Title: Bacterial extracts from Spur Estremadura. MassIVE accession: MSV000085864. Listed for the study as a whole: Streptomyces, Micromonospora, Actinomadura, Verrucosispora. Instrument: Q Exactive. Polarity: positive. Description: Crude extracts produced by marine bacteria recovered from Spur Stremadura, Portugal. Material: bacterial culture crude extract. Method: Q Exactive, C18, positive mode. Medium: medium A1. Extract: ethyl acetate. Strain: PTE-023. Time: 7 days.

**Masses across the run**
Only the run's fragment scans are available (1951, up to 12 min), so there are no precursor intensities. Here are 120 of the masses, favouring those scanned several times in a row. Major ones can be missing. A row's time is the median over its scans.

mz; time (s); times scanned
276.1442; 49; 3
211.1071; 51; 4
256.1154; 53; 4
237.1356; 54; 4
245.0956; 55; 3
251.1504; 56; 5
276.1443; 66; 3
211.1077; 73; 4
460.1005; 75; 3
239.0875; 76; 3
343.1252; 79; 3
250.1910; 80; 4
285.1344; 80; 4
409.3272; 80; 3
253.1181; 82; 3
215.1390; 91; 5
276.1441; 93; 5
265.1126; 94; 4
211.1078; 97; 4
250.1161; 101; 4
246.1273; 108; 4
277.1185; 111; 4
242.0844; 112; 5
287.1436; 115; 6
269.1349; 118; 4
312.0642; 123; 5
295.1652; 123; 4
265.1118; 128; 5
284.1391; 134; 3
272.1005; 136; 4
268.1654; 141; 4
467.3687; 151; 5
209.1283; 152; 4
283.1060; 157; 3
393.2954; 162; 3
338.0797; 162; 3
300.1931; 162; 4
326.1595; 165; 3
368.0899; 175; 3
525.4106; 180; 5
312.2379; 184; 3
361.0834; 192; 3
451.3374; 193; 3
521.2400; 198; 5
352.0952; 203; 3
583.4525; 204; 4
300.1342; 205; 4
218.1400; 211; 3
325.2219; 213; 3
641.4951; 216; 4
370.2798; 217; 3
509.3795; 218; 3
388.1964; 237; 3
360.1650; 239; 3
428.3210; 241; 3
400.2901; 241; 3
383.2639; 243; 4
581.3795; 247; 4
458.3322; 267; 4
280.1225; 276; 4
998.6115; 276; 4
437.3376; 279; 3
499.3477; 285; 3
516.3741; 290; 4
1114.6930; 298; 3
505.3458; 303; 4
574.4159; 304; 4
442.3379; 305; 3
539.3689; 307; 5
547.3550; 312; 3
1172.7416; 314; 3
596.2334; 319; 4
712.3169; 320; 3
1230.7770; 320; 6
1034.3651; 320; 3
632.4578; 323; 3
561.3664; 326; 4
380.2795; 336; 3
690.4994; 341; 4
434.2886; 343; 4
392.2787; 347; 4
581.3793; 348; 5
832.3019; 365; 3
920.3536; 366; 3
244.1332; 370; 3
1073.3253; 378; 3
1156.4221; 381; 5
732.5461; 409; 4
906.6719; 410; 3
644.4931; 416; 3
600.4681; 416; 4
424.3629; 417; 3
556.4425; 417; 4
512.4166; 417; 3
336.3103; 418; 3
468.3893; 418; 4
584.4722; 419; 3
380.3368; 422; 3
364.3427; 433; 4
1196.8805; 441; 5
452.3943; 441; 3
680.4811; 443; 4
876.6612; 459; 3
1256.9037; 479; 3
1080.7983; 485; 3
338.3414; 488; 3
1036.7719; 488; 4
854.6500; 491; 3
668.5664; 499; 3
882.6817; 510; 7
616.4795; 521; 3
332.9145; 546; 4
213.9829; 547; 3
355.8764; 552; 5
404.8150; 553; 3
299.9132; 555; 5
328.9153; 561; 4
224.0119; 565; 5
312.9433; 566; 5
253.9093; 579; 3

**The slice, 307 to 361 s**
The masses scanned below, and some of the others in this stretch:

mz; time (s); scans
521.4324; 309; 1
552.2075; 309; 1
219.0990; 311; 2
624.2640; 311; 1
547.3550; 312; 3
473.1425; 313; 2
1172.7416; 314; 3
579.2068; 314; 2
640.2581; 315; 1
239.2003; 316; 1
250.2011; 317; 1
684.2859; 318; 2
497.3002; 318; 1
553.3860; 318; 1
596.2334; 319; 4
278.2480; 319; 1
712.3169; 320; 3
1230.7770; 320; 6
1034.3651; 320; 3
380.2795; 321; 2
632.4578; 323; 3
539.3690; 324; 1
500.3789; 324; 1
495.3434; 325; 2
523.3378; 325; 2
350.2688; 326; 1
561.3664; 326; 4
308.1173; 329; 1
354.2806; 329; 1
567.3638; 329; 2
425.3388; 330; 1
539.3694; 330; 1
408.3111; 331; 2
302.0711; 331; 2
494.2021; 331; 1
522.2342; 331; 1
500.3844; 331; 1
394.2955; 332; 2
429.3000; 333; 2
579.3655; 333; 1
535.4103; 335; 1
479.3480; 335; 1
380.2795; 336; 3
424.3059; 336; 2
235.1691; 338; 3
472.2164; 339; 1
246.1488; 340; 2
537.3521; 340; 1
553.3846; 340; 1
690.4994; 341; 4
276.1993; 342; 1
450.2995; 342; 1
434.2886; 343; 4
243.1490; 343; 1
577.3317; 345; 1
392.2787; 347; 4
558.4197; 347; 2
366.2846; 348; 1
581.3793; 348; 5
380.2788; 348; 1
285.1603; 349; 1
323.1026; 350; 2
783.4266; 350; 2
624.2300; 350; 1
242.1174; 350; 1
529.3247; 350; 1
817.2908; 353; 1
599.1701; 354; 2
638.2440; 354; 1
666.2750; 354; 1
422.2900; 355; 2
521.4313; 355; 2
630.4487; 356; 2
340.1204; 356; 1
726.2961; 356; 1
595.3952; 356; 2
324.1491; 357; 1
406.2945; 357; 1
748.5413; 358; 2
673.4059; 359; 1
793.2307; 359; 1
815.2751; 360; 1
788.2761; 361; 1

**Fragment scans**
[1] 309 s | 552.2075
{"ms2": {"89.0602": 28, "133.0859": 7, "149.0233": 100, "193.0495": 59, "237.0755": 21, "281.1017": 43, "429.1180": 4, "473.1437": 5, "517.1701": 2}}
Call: Likely formula C26H30O12 ([M+NH4]+, ion C26H34NO12+). Estimated probability 0.99. Likely class: Carboxylic acids and derivatives.
Fragment ions:
- 89.0602 C4H9O2+
- 133.0859 C6H13O3+
- 149.0233 C8H5O3+
- 193.0495 C10H9O4+
- 237.0755 C12H13O5+
- 281.1017 C14H17O6+
- 473.1437 C24H25O10+

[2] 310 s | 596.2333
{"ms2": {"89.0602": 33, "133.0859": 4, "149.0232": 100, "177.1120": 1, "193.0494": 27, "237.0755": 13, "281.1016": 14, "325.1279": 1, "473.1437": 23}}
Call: Likely formula C28H34O13 ([M+NH4]+, ion C28H38NO13+). Estimated probability 0.99.
Chance of each structure for C28H34O13 [M+NH4]+:
- O=C(OCCOCCO)c1ccccc1C(=O)OCCOCCOC(=O)c1ccccc1C(=O)OCCOCCO: 0.14
- something else: 0.86
Fragment ions:
- 89.0602 C4H9O2+
- 133.0859 C6H13O3+
- 149.0232 C8H5O3+
- 193.0494 C10H9O4+
- 237.0755 C12H13O5+
- 281.1016 C14H17O6+

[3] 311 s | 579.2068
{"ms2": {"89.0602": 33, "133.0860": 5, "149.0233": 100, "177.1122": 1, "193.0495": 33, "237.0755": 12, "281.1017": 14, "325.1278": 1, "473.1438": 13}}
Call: Elutes with scan 2, and the two masses fit one molecule, C28H34O13, as [M+NH4]+ there and [M+H]+ here. So this ion is probably C28H35O13+.
Chance of each structure for C28H34O13 [M+H]+:
- O=C(OCCOCCO)c1ccccc1C(=O)OCCOCCOC(=O)c1ccccc1C(=O)OCCOCCO: 0.25
- something else: 0.75
Fragment ions:
- 89.0602 C4H9O2+
- 133.0860 C6H13O3+
- 149.0233 C8H5O3+
- 193.0495 C10H9O4+
- 237.0755 C12H13O5+
- 281.1017 C14H17O6+
- 473.1438 C24H25O10+

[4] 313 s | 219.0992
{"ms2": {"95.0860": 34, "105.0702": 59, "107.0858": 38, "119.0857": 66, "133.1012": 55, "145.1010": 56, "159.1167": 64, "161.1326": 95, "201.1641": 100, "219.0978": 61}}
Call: By mass alone: 133.1012 C10H13+, 119.0857 C9H11+, 107.0858 C8H11+, 105.0702 C8H9+, 95.0860 C7H11+.

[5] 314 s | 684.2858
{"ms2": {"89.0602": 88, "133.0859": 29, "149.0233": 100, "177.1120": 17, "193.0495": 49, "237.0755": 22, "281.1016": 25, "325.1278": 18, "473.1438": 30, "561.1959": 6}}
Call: Likely formula C32H42O15 ([M+NH4]+, ion C32H46NO15+). Estimated probability 0.95. Likely class: Benzene and substituted derivatives.
Chance of each structure for C32H42O15 [M+NH4]+:
- O=C(OCCOCCO)c1ccccc1C(=O)OCCOCCOC(=O)c1ccccc1C(=O)OCCOCCOCCOCCO (in silico): 0.16
- something else: 0.84
Fragment ions:
- 89.0602 C4H9O2+
- 133.0859 C6H13O3+
- 149.0233 C8H5O3+
- 177.1120 C8H17O4+
- 193.0495 C10H9O4+
- 237.0755 C12H13O5+
- 281.1016 C14H17O6+
- 325.1278 C16H21O7+

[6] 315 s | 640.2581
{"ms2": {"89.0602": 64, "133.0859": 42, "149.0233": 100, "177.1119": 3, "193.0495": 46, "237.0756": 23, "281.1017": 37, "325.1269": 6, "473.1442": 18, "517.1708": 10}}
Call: Likely formula C30H38O14 ([M+NH4]+, ion C30H42NO14+). Estimated probability 0.91. Likely class: Benzene and substituted derivatives.
Fragment ions:
- 89.0602 C4H9O2+
- 133.0859 C6H13O3+
- 149.0233 C8H5O3+
- 193.0495 C10H9O4+
- 237.0756 C12H13O5+
- 281.1017 C14H17O6+
- 325.1269 C16H21O7+

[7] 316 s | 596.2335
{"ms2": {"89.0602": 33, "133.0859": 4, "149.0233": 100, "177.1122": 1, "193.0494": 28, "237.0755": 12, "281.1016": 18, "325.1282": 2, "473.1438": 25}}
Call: Likely formula C28H34O13 ([M+NH4]+, ion C28H38NO13+). Estimated probability 0.99.
Chance of each structure for C28H34O13 [M+NH4]+:
- O=C(OCCOCCO)c1ccccc1C(=O)OCCOCCOC(=O)c1ccccc1C(=O)OCCOCCO: 0.14
- something else: 0.86
Fragment ions:
- 89.0602 C4H9O2+
- 133.0859 C6H13O3+
- 149.0233 C8H5O3+
- 193.0494 C10H9O4+
- 237.0755 C12H13O5+
- 281.1016 C14H17O6+

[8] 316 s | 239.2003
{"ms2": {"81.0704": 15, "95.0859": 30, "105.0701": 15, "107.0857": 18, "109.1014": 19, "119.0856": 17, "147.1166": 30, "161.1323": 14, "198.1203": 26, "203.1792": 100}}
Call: Likely formula C15H26O2 ([M+H]+, ion C15H27O2+). Estimated probability 0.96.
Fragment ions:
- 81.0704 C6H9+
- 95.0859 C7H11+
- 105.0701 C8H9+
- 107.0857 C8H11+
- 109.1014 C8H13+
- 119.0856 C9H11+
- 161.1323 C12H17+
- 203.1792 C15H23+ (loss of 2 H2O)

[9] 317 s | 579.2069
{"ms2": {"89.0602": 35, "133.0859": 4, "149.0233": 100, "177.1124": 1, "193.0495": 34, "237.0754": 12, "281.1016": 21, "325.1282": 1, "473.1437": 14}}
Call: Appears at about the same time as scan 2, and together they fit one molecule, C28H34O13, as [M+NH4]+ there and [M+H]+ here. So this ion is probably C28H35O13+.
Chance of each structure for C28H34O13 [M+H]+:
- O=C(OCCOCCO)c1ccccc1C(=O)OCCOCCOC(=O)c1ccccc1C(=O)OCCOCCO: 0.25
- something else: 0.75
Fragment ions:
- 89.0602 C4H9O2+
- 133.0859 C6H13O3+
- 149.0233 C8H5O3+
- 193.0495 C10H9O4+
- 237.0754 C12H13O5+
- 281.1016 C14H17O6+
- 473.1437 C24H25O10+

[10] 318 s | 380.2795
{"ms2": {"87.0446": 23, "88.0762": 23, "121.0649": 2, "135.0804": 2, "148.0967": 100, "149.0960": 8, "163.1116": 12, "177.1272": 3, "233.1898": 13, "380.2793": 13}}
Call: The ion is C22H38NO4+. Estimated probability 0.99.
Fragment ions:
- 87.0446 C4H7O2+
- 88.0762 C4H10NO+
- 148.0967 C6H14NO3+
- 149.0960 C10H13O+
- 163.1116 C11H15O+
- 233.1898 C16H25O+
- 380.2793 C22H38NO4+ precursor

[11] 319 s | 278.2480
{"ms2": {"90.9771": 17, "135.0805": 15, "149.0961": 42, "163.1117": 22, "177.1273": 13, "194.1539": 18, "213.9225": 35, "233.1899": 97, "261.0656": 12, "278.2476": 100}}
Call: Likely formula C18H31NO ([M+H]+, ion C18H32NO+). Estimated probability 0.84.
Fragment ions:
- 135.0805 C9H11O+
- 149.0961 C10H13O+
- 163.1117 C11H15O+
- 177.1273 C12H17O+
- 194.1539 C12H20NO+ (loss of C6H12)
- 233.1899 C16H25O+ (loss of C2H7N)
- 278.2476 C18H32NO+ precursor

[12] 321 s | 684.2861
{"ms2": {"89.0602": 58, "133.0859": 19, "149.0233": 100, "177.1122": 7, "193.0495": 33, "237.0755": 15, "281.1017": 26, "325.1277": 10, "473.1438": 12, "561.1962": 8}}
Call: Likely formula C32H42O15 ([M+NH4]+, ion C32H46NO15+). Estimated probability 0.95. Likely class: Benzene and substituted derivatives.
Chance of each structure for C32H42O15 [M+NH4]+:
- O=C(OCCOCCO)c1ccccc1C(=O)OCCOCCOC(=O)c1ccccc1C(=O)OCCOCCOCCOCCO (in silico): 0.16
- something else: 0.84
Fragment ions:
- 89.0602 C4H9O2+
- 133.0859 C6H13O3+
- 149.0233 C8H5O3+
- 177.1122 C8H17O4+
- 193.0495 C10H9O4+
- 237.0755 C12H13O5+
- 281.1017 C14H17O6+
- 325.1277 C16H21O7+

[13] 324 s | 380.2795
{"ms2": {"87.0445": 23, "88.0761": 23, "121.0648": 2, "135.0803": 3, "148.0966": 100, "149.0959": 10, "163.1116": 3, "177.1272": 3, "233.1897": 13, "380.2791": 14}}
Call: The ion is C22H38NO4+. Estimated probability 0.99.
Fragment ions:
- 87.0445 C4H7O2+
- 88.0761 C4H10NO+
- 148.0966 C6H14NO3+
- 149.0959 C10H13O+
- 233.1897 C16H25O+
- 380.2791 C22H38NO4+ precursor

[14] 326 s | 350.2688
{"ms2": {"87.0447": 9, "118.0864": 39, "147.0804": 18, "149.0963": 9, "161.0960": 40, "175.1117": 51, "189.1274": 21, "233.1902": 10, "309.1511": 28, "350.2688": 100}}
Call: Ion formula probably C21H36NO3+. Estimated probability 0.88.
Fragment ions:
- 87.0447 C4H7O2+
- 118.0864 C5H12NO2+
- 147.0804 C10H11O+
- 149.0963 C10H13O+
- 161.0960 C11H13O+
- 175.1117 C12H15O+
- 189.1274 C13H17O+
- 233.1902 C16H25O+
- 350.2688 C21H36NO3+ precursor

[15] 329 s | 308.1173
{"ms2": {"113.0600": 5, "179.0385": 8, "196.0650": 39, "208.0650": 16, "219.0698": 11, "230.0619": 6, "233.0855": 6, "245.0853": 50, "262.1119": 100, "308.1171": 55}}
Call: Likely formula C13H17N5O2S ([M+H]+, ion C13H18N5O2S+). Estimated probability 0.80.
Fragment ions:
- 113.0600 C6H9O2+
- 179.0385 C7H7N4S+
- 196.0650 C7H10N5S+
- 208.0650 C8H10N5S+
- 219.0698 C10H11N4S+ (loss of C3H7NO2)
- 233.0855 C11H13N4S+ (loss of C2H5NO2)
- 245.0853 C12H13N4S+ (loss of CH5NO2)
- 262.1119 C12H16N5S+ (loss of CH2O2)
- 308.1171 C13H18N5O2S+ precursor

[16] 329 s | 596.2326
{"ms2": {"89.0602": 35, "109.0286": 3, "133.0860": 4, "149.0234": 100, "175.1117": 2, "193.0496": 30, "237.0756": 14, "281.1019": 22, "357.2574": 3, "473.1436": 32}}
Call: Likely formula C28H34O13 ([M+NH4]+, ion C28H38NO13+). Estimated probability 0.99.
Chance of each structure for C28H34O13 [M+NH4]+:
- O=C(OCCOCCO)c1ccccc1C(=O)OCCOCCOC(=O)c1ccccc1C(=O)OCCOCCO: 0.14
- something else: 0.86
Fragment ions:
- 89.0602 C4H9O2+
- 133.0860 C6H13O3+
- 149.0234 C8H5O3+
- 193.0496 C10H9O4+
- 237.0756 C12H13O5+
- 281.1019 C14H17O6+

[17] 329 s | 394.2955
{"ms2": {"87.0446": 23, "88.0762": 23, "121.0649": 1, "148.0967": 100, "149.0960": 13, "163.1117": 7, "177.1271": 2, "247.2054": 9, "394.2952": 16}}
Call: Ion formula probably C23H40NO4+. Estimated probability 0.86.
Fragment ions:
- 87.0446 C4H7O2+
- 88.0762 C4H10NO+
- 148.0967 C6H14NO3+
- 149.0960 C10H13O+
- 163.1117 C11H15O+
- 247.2054 C17H27O+
- 394.2952 C23H40NO4+ precursor

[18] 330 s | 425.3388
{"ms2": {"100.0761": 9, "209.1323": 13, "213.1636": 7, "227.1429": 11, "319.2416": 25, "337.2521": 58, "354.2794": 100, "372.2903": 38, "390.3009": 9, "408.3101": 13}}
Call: [M+NH4]+ of C24H41NO4; best candidate, uncertain: CC(CCC(N)=O)C1CCC2C3C(O)CC4CC(O)CCC4(C)C3CC(O)C12C. Estimated probability 0.57.
Chance of each structure for C24H41NO4 [M+NH4]+:
- CC(CCC(N)=O)C1CCC2C3C(O)CC4CC(O)CCC4(C)C3CC(O)C12C: 0.57
- something else: 0.43
Fragment ions:
- 100.0761 C5H10NO+
- 209.1323 C16H17+
- 213.1636 C16H21+
- 227.1429 C16H19O+
- 354.2794 C24H36NO+
- 372.2903 C24H38NO2+ (loss of 2 H2O + NH3)
- 390.3009 C24H40NO3+ (loss of H2O + NH3)
- 408.3101 C24H42NO4+ (loss of NH3)

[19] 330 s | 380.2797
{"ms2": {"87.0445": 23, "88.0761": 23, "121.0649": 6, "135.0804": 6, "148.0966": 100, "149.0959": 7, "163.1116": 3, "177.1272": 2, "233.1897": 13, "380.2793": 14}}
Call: Ion formula probably C22H38NO4+. Estimated probability 0.90.
Fragment ions:
- 87.0445 C4H7O2+
- 88.0761 C4H10NO+
- 121.0649 C8H9O+
- 135.0804 C9H11O+
- 148.0966 C6H14NO3+
- 149.0959 C10H13O+
- 233.1897 C16H25O+
- 380.2793 C22H38NO4+ precursor

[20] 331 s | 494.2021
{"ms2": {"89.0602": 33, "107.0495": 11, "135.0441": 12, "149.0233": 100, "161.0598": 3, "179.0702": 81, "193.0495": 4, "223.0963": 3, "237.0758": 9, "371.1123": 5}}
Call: Formula candidates: C24H32NO10+ 0.76. The first would be C24H28O10 as [M+NH4]+. If C24H32NO10+: peaks explained: 237.0758 C12H13O5+, 179.0702 C10H11O3+, 149.0233 C8H5O3+, 135.0441 C8H7O2+, 107.0495 C7H7O+, 89.0602 C4H9O2+.

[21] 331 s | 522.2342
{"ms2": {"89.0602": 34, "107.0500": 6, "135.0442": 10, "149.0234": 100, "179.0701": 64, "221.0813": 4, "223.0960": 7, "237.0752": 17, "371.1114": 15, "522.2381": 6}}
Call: By mass alone: 107.0500 C7H7O+, 89.0602 C4H9O2+.

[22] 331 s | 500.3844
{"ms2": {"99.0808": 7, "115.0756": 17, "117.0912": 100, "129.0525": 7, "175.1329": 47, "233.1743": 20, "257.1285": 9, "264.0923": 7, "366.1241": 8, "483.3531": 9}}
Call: Formula candidates: C30H50N3O3+ 0.19. By mass alone: 115.0756 C6H11O2+, 99.0808 C6H11O+.

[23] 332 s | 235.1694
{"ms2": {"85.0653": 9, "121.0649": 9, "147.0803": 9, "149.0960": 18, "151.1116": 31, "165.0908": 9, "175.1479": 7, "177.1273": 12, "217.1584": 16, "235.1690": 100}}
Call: The ion is C15H23O2+. Estimated probability 1.00.
Fragment ions:
- 85.0653 C5H9O+
- 121.0649 C8H9O+
- 147.0803 C10H11O+ (loss of C5H12O)
- 149.0960 C10H13O+ (loss of C5H10O)
- 151.1116 C10H15O+ (loss of C5H8O)
- 165.0908 C10H13O2+ (loss of C5H10)
- 175.1479 C13H19+ (loss of C2H4O2)
- 177.1273 C12H17O+ (loss of C3H6O)
- 217.1584 C15H21O+ (loss of H2O)
- 235.1690 C15H23O2+ precursor

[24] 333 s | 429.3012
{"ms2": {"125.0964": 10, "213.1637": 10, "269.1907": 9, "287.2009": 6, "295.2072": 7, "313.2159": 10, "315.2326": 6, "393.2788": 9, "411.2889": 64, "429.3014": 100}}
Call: The ion is C27H41O4+. Estimated probability 1.00.
Fragment ions:
- 125.0964 C8H13O+
- 213.1637 C16H21+
- 269.1907 C19H25O+
- 287.2009 C19H27O2+
- 295.2072 C21H27O+
- 313.2159 C21H29O2+
- 315.2326 C21H31O2+
- 393.2788 C27H37O2+ (loss of 2 H2O)
- 411.2889 C27H39O3+ (loss of H2O)
- 429.3014 C27H41O4+ precursor

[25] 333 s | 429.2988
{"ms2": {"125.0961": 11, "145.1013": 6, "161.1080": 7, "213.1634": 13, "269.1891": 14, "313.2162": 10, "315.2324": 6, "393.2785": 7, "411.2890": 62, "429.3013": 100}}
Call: Ion formula probably C27H41O4+. Estimated probability 0.84.
Fragment ions:
- 125.0961 C8H13O+
- 145.1013 C11H13+
- 213.1634 C16H21+
- 269.1891 C19H25O+
- 313.2162 C21H29O2+
- 315.2324 C21H31O2+
- 393.2785 C27H37O2+ (loss of 2 H2O)
- 411.2890 C27H39O3+ (loss of H2O)
- 429.3013 C27H41O4+ precursor

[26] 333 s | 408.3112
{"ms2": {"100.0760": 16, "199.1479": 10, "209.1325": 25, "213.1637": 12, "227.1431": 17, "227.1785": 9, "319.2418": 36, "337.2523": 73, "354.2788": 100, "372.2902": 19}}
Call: Appears at about the same time as scan 18, and the two masses fit one molecule, C24H41NO4, as [M+NH4]+ there and [M+H]+ here. That would make the ion C24H42NO4+.
Fragment ions:
- 100.0760 C5H10NO+
- 199.1479 C15H19+
- 209.1325 C16H17+
- 213.1637 C16H21+
- 319.2418 C24H31+
- 337.2523 C24H33O+
- 354.2788 C24H36NO+ (loss of 3 H2O)
- 372.2902 C24H38NO2+ (loss of 2 H2O)

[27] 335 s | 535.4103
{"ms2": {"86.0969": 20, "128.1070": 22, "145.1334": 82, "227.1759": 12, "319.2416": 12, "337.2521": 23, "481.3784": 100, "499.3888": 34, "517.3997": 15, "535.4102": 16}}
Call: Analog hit: a known compound | CC(C)CNC(=O)CCC(C)C1CCC2C3C(O)CC4CC(O)CCC4(C)C3CC(O)C12C | [M+H]+ | delta +71.0371 | +C3H5NO. Formula C31H54N2O5, [M+H]+. The link is tentative.
Fragment ions:
- 128.1070 C7H14NO+
- 145.1334 C7H17N2O+
- 227.1759 C12H23N2O2+
- 481.3784 C31H49N2O2+ (loss of 3 H2O)
- 499.3888 C31H51N2O3+ (loss of 2 H2O)
- 517.3997 C31H53N2O4+ (loss of H2O)
- 535.4102 C31H55N2O5+ precursor

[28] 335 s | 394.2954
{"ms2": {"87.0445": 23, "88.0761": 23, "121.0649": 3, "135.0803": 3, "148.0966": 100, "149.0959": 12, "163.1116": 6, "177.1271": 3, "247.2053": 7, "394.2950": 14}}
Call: Ion formula probably C23H40NO4+. Estimated probability 0.86.
Fragment ions:
- 87.0445 C4H7O2+
- 88.0761 C4H10NO+
- 148.0966 C6H14NO3+
- 149.0959 C10H13O+
- 163.1116 C11H15O+
- 247.2053 C17H27O+
- 394.2950 C23H40NO4+ precursor

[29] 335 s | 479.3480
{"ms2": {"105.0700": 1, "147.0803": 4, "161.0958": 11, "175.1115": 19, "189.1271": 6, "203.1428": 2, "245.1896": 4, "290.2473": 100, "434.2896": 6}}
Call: Formula candidates: C27H47N2O5+ 0.84. The first would be C27H46N2O5 as [M+H]+. If C27H47N2O5+: peaks explained: 434.2896 C25H40NO5+, 290.2473 C19H32NO+, 245.1896 C17H25O+, 189.1271 C13H17O+, 175.1115 C12H15O+, 161.0958 C11H13O+, 147.0803 C10H11O+.

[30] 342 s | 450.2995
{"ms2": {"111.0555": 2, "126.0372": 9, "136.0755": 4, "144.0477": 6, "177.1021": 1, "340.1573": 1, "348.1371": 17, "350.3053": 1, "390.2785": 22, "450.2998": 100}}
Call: Ion formula probably C29H40NO3+. This ion alone may not settle the call.

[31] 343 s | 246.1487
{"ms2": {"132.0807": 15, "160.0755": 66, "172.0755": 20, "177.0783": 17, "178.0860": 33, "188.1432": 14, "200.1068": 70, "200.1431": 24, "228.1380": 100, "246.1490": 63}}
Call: Likely formula C15H19NO2 ([M+H]+, ion C15H20NO2+). Estimated probability 0.96.
Fragment ions:
- 132.0807 C9H10N+
- 160.0755 C10H10NO+ (loss of C5H10O)
- 172.0755 C11H10NO+ (loss of C4H10O)
- 177.0783 C10H11NO2+•
- 178.0860 C10H12NO2+ (loss of C5H8)
- 188.1432 C13H18N+ (loss of C2H2O2)
- 200.1068 C13H14NO+ (loss of C2H6O)
- 200.1431 C14H18N+ (loss of CH2O2)
- 228.1380 C15H18NO+ (loss of H2O)
- 246.1490 C15H20NO2+ precursor

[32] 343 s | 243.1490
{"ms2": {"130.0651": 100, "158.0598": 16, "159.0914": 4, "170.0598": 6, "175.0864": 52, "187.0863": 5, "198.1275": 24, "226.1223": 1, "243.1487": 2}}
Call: Likely formula C15H18N2O ([M+H]+, ion C15H19N2O+). Estimated probability 0.99. Likely class: Indoles and derivatives.
Chance of each structure for C15H18N2O [M+H]+:
- 2-(1H-indol-3-yl)-N-(3-methylbut-2-enyl)acetamide, CC(C)=CCNC(=O)Cc1c[nH]c2ccccc12: 0.22
- CC(C)=CCn1cc(CC(N)=O)c2ccccc21 (in silico): 0.14
- something else: 0.64
Fragment ions:
- 130.0651 C9H8N+
- 158.0598 C10H8NO+ (loss of C5H11N)
- 170.0598 C11H8NO+ (loss of C4H11N)
- 175.0864 C10H11N2O+ (loss of C5H8)
- 187.0863 C11H11N2O+ (loss of C4H8)
- 198.1275 C14H16N+ (loss of CH3NO)
- 243.1487 C15H19N2O+ precursor

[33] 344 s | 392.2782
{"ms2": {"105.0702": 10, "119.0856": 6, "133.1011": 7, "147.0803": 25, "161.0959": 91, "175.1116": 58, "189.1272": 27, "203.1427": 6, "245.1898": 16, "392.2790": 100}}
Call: Level 4: C23H38NO4+.
Fragment ions:
- 105.0702 C8H9+
- 119.0856 C9H11+
- 133.1011 C10H13+
- 147.0803 C10H11O+
- 161.0959 C11H13O+
- 175.1116 C12H15O+
- 189.1272 C13H17O+
- 203.1427 C14H19O+
- 245.1898 C17H25O+
- 392.2790 C23H38NO4+ precursor

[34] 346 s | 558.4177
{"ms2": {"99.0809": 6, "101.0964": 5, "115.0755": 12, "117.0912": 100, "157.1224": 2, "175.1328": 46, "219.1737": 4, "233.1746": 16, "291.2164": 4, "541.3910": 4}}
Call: [M+NH4]+ of C27H56O10; best candidate, uncertain: PPG (9), CC(O)COC(C)COC(C)COC(C)COC(C)COC(C)COC(C)COC(C)COC(C)CO. Estimated probability 0.67. Likely class: Organooxygen compounds.
Chance of each structure for C27H56O10 [M+NH4]+:
- PPG (9), CC(O)COC(C)COC(C)COC(C)COC(C)COC(C)COC(C)COC(C)COC(C)CO: 0.67
- something else: 0.33
Fragment ions:
- 99.0809 C6H11O+
- 101.0964 C6H13O+
- 115.0755 C6H11O2+
- 117.0912 C6H13O2+
- 175.1328 C9H19O3+
- 233.1746 C12H25O4+
- 291.2164 C15H31O5+

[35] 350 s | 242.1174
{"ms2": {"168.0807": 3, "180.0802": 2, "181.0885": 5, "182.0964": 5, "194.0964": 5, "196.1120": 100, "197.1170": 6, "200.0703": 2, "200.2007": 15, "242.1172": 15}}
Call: Likely formula C15H15NO2 ([M+H]+, ion C15H16NO2+). Estimated probability 0.94.
Fragment ions:
- 182.0964 C13H12N+ (loss of C2H4O2)
- 194.0964 C14H12N+ (loss of CH4O2)
- 196.1120 C14H14N+ (loss of CH2O2)
- 242.1172 C15H16NO2+ precursor

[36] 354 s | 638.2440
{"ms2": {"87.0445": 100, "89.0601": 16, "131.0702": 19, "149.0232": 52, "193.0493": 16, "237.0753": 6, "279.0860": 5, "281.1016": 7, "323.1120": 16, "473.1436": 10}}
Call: Likely formula C30H36O14 ([M+NH4]+, ion C30H40NO14+). Estimated probability 0.90.
Chance of each structure for C30H36O14 [M+NH4]+:
- CC(=O)OCCOCCOC(=O)c1ccccc1C(=O)OCCOCCOC(=O)c1ccccc1C(=O)OCCOCCO (in silico): 0.15
- something else: 0.85
Fragment ions:
- 87.0445 C4H7O2+
- 89.0601 C4H9O2+
- 131.0702 C6H11O3+
- 149.0232 C8H5O3+
- 193.0493 C10H9O4+
- 237.0753 C12H13O5+
- 279.0860 C14H15O6+
- 281.1016 C14H17O6+
- 323.1120 C16H19O7+
- 473.1436 C24H25O10+

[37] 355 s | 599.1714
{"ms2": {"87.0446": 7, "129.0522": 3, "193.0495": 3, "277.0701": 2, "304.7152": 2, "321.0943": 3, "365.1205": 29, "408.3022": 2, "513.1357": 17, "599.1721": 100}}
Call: Likely formula C28H32O13 ([M+Na]+, ion C28H32NaO13+). Estimated probability 0.97. Likely class: Carboxylic acids and derivatives.
Chance of each structure for C28H32O13 [M+Na]+:
- CC(=O)OCCOC(=O)c1ccccc1C(=O)OCCOCCOC(=O)c1ccccc1C(=O)OCCOCCO (in silico): 0.14
- something else: 0.86
Fragment ions:
- 87.0446 C4H7O2+
- 129.0522 C4H10NaO3+
- 193.0495 C10H9O4+
- 321.0943 C14H18NaO7+
- 365.1205 C16H22NaO8+
- 513.1357 C24H26NaO11+ (loss of C4H6O2)
- 599.1721 C28H32NaO13+ precursor

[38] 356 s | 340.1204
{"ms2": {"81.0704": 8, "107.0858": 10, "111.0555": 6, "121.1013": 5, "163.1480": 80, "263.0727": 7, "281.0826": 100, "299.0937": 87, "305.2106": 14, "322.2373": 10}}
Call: Ion formula probably C17H15FN5O2+. Estimated probability 0.58.
Fragment ions:
- 81.0704 C6H9+
- 107.0858 C8H11+
- 111.0555 C5H7N2O+
- 263.0727 C15H8FN4+ (loss of C2H7NO2)
- 281.0826 C15H10FN4O+ (loss of C2H5NO)
- 299.0937 C15H12FN4O2+ (loss of C2H3N)

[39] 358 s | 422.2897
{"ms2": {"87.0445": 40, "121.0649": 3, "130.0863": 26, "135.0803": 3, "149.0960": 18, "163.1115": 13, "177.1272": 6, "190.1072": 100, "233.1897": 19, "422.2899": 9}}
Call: Ion formula probably C24H40NO5+. Estimated probability 0.89.
Fragment ions:
- 87.0445 C4H7O2+
- 130.0863 C6H12NO2+
- 149.0960 C10H13O+
- 163.1115 C11H15O+
- 177.1272 C12H17O+
- 190.1072 C8H16NO4+
- 233.1897 C16H25O+
- 422.2899 C24H40NO5+ precursor

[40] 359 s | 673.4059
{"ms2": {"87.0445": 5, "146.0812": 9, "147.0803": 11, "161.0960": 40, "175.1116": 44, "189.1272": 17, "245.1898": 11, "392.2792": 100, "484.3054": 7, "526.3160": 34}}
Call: Formula candidates: C37H57N2O9+ 0.09. By mass alone: 146.0812 C6H12NO3+, 87.0445 C4H7O2+.

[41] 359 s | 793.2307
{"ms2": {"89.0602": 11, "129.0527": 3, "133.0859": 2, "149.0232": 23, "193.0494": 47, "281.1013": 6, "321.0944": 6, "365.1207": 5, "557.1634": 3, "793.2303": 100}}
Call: Likely formula C38H42O17 ([M+Na]+, ion C38H42NaO17+). Estimated probability 0.91.
Fragment ions:
- 89.0602 C4H9O2+
- 129.0527 C4H10NaO3+
- 133.0859 C6H13O3+
- 149.0232 C8H5O3+
- 193.0494 C10H9O4+
- 321.0944 C14H18NaO7+
- 365.1207 C16H22NaO8+
- 793.2303 C38H42NaO17+ precursor

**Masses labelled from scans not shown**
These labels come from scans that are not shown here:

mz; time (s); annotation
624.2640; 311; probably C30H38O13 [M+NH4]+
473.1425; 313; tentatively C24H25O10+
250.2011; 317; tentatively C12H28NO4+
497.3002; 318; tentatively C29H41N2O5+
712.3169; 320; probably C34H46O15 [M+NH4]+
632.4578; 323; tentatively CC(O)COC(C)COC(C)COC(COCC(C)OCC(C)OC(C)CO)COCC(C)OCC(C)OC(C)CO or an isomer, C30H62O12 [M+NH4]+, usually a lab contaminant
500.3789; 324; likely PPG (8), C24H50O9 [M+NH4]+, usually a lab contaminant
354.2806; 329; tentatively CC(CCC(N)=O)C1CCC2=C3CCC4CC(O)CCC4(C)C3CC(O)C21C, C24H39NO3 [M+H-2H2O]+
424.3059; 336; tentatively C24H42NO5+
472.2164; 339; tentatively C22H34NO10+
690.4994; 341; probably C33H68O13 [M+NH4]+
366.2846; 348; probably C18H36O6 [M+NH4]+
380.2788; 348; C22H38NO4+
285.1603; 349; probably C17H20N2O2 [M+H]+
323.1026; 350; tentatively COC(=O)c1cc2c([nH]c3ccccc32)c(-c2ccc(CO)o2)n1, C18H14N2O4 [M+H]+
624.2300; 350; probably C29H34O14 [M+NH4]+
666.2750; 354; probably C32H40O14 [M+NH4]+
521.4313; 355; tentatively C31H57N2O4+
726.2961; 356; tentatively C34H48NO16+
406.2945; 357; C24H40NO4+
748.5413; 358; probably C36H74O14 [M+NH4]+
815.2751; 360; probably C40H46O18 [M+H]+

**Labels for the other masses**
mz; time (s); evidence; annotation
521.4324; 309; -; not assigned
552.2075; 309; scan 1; probably C26H30O12 [M+NH4]+
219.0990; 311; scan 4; not assigned
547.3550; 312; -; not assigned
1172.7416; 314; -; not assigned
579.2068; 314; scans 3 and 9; probably C28H34O13 [M+H]+
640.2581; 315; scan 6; probably C30H38O14 [M+NH4]+
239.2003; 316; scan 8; probably C15H26O2 [M+H]+
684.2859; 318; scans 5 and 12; probably C32H42O15 [M+NH4]+
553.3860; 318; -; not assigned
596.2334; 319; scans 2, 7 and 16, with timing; probably [M+NH4]+ of the molecule that gives 579.2068 (C28H34O13)
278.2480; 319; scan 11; probably C18H31NO [M+H]+
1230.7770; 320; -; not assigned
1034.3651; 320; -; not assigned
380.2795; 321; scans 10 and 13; C22H38NO4+
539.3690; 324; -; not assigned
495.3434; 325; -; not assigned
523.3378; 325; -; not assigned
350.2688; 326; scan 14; tentatively C21H36NO3+
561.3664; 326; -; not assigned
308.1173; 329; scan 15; probably C13H17N5O2S [M+H]+
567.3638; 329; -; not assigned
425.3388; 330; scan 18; tentatively CC(CCC(N)=O)C1CCC2C3C(O)CC4CC(O)CCC4(C)C3CC(O)C12C, C24H41NO4 [M+NH4]+
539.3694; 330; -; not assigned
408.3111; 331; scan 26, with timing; probably [M+H]+ of the molecule that gives 425.3388 (C24H41NO4)
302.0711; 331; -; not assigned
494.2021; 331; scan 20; not assigned
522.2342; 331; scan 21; not assigned
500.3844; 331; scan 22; not assigned
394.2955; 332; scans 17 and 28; tentatively C23H40NO4+
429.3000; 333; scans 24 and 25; C27H41O4+
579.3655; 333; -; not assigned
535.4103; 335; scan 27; probably C31H54N2O5 [M+H]+
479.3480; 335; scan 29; not assigned
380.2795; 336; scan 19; tentatively C22H38NO4+
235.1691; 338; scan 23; C15H23O2+
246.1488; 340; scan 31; probably C15H19NO2 [M+H]+
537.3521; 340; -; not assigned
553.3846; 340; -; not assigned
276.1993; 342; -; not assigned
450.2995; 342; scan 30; tentatively C29H40NO3+
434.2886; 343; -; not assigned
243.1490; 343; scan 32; probably C15H18N2O [M+H]+
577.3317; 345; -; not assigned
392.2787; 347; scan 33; C23H38NO4+
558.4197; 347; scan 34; tentatively PPG (9), C27H56O10 [M+NH4]+, usually a lab contaminant
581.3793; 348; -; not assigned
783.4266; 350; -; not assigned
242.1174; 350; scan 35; probably C15H15NO2 [M+H]+
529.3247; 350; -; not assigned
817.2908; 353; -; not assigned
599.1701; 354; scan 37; probably C28H32O13 [M+Na]+
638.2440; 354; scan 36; probably C30H36O14 [M+NH4]+
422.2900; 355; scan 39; tentatively C24H40NO5+
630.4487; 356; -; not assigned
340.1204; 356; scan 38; tentatively C17H15FN5O2+
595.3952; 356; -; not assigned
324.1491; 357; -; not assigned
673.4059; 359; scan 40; not assigned
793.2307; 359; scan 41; probably C38H42O17 [M+Na]+
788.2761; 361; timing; probably [M+NH4]+ of the molecule that gives 793.2307 (C38H42O17)

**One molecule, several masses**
- At 314 s, 2 masses probably come from one molecule, C28H34O13: 579.2068 [M+H]+ and 596.2334 [M+NH4]+.
- At 330 s, 2 masses probably come from one molecule, tentatively CC(CCC(N)=O)C1CCC2C3C(O)CC4CC(O)CCC4(C)C3CC(O)C12C (C24H41NO4): 425.3388 [M+NH4]+ and 408.3111 [M+H]+.
- At 359 s, 2 masses probably come from one molecule, C38H42O17: 793.2307 [M+Na]+ and 788.2761 [M+NH4]+.